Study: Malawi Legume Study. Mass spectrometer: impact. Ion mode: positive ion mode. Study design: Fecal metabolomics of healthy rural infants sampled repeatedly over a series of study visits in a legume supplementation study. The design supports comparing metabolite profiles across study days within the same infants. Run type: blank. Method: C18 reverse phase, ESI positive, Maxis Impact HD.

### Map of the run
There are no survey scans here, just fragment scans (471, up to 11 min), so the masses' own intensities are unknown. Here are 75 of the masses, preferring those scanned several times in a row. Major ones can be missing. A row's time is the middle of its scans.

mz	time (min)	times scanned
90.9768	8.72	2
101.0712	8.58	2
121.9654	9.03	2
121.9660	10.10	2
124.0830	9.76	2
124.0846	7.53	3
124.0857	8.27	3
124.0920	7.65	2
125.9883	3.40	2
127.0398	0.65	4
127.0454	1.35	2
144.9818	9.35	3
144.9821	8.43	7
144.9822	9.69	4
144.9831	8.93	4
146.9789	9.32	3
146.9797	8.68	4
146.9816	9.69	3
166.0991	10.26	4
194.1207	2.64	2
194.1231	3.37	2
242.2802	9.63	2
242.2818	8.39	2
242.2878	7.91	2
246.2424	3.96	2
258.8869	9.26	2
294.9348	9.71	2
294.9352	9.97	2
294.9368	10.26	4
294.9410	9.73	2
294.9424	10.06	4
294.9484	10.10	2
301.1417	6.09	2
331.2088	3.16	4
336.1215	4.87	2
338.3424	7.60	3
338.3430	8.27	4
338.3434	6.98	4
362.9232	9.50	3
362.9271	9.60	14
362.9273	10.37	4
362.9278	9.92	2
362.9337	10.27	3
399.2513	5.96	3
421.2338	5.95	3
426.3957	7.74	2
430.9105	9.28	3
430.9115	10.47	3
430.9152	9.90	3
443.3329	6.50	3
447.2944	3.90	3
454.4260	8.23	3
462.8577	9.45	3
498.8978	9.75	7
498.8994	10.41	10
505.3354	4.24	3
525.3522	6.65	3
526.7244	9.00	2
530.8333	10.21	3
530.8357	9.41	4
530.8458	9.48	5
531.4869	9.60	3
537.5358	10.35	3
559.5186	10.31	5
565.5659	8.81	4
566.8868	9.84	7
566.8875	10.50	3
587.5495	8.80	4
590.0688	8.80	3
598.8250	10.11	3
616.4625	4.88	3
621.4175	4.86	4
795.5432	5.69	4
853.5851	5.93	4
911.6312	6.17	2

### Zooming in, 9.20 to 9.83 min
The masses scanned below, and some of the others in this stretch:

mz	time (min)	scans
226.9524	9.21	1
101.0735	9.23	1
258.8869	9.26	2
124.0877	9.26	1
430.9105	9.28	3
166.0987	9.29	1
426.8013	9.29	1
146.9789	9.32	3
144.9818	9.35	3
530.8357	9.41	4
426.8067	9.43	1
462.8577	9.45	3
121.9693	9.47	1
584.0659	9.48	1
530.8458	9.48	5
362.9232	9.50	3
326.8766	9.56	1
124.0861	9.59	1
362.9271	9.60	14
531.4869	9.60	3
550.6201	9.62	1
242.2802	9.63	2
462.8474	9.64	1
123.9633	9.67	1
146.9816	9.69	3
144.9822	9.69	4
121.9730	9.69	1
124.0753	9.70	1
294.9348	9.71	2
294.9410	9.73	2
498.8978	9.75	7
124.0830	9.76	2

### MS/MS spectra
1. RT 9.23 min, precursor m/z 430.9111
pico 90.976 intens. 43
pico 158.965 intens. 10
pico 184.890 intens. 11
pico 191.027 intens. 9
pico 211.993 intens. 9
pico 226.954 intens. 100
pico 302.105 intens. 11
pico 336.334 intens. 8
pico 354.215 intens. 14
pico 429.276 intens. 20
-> Likely salt cluster ion. A better scan would help confirm this. (p = 0.64)

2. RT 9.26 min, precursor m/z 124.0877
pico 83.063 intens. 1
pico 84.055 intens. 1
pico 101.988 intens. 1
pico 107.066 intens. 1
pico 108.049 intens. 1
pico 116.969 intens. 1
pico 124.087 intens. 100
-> Best ion formula, uncertain: C6H10N3+. A better scan would help confirm this.

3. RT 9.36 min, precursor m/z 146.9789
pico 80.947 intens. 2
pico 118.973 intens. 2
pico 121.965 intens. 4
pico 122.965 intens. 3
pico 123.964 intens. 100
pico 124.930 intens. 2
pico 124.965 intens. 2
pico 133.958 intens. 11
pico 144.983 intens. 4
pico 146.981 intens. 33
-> Likely inorganic or metal-containing ion. (p = 0.80)

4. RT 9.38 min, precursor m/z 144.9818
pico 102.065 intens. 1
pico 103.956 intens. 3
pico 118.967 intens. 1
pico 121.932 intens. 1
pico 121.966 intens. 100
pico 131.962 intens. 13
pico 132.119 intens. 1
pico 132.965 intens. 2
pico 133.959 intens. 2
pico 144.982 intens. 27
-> Likely inorganic or metal-containing ion. (p = 0.80)

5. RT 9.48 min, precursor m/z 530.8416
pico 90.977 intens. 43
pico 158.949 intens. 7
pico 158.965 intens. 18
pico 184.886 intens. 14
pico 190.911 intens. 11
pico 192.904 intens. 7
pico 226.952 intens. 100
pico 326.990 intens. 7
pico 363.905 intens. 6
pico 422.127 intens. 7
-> Likely inorganic or metal-containing ion. A better scan would help confirm this. (p = 0.74)

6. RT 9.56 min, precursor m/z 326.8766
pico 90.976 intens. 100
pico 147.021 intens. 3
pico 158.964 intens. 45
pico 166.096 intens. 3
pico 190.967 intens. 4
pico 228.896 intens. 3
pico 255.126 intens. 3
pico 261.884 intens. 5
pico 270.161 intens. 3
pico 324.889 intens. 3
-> Reads as salt cluster ion (C2H6O6Cl2Na4K+). (p = 0.97)

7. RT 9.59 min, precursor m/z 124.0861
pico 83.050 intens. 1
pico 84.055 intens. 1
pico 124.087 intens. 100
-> The ion is C6H10N3+. A better scan would help confirm this.

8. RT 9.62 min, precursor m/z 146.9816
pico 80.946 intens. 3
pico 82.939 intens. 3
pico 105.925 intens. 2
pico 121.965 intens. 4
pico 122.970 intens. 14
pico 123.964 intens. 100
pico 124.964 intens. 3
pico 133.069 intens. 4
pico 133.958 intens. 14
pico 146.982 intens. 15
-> Likely inorganic or metal-containing ion. (p = 0.80)

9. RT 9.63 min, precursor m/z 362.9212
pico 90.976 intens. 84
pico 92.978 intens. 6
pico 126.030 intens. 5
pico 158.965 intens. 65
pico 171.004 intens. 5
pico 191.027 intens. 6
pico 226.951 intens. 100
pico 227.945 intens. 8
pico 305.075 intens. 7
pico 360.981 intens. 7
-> Likely inorganic or metal-containing ion. (p = 0.80)

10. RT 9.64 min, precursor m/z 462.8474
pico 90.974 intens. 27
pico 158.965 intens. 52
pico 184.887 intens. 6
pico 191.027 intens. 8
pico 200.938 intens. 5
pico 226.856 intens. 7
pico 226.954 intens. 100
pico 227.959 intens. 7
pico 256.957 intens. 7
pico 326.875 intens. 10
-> Likely inorganic or metal-containing ion. (p = 0.80)

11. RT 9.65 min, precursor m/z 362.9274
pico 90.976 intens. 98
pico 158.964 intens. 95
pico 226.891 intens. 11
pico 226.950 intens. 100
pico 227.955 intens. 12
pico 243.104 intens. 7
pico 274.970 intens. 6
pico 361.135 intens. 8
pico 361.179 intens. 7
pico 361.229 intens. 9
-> Likely salt cluster ion. (p = 0.80)

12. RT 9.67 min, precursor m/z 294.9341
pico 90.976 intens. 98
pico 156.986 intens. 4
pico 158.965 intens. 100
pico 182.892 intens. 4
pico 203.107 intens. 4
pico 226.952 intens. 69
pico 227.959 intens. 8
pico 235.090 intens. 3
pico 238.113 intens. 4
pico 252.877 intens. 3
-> Likely inorganic or metal-containing ion. (p = 0.80)

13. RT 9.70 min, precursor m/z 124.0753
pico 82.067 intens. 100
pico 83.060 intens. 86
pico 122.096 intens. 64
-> Best ion formula, uncertain: C7H10NO+.

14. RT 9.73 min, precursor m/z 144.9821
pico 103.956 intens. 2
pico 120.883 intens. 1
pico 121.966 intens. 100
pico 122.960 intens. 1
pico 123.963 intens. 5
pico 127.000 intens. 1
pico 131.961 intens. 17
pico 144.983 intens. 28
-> Likely inorganic or metal-containing ion. (p = 0.80)

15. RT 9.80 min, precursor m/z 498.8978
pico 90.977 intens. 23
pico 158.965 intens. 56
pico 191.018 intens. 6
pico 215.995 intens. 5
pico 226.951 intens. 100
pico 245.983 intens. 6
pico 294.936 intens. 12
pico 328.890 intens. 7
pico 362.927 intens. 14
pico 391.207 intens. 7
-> Likely salt cluster ion. (p = 0.80)

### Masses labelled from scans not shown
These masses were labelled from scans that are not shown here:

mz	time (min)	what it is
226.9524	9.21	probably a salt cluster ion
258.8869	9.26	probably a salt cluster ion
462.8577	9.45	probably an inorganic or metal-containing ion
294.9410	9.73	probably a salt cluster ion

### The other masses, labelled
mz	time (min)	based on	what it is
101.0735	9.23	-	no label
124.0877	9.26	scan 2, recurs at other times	tentatively C6H10N3+ (perhaps background, or a peak's tail)
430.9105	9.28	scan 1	probably a salt cluster ion
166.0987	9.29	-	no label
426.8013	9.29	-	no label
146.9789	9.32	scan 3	probably an inorganic or metal-containing ion
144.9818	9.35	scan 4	probably an inorganic or metal-containing ion
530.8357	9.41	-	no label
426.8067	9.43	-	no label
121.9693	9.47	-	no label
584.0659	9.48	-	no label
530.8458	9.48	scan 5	probably an inorganic or metal-containing ion
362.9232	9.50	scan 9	probably an inorganic or metal-containing ion
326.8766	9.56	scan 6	probably a salt cluster ion
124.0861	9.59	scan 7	probably C6H10N3+
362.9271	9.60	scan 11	probably a salt cluster ion
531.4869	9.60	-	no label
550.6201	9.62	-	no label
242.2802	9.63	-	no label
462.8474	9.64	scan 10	probably an inorganic or metal-containing ion
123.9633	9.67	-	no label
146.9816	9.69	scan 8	probably an inorganic or metal-containing ion
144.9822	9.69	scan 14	probably an inorganic or metal-containing ion
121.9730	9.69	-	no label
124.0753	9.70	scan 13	tentatively C7H10NO+
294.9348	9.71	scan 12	probably an inorganic or metal-containing ion
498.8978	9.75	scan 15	probably a salt cluster ion
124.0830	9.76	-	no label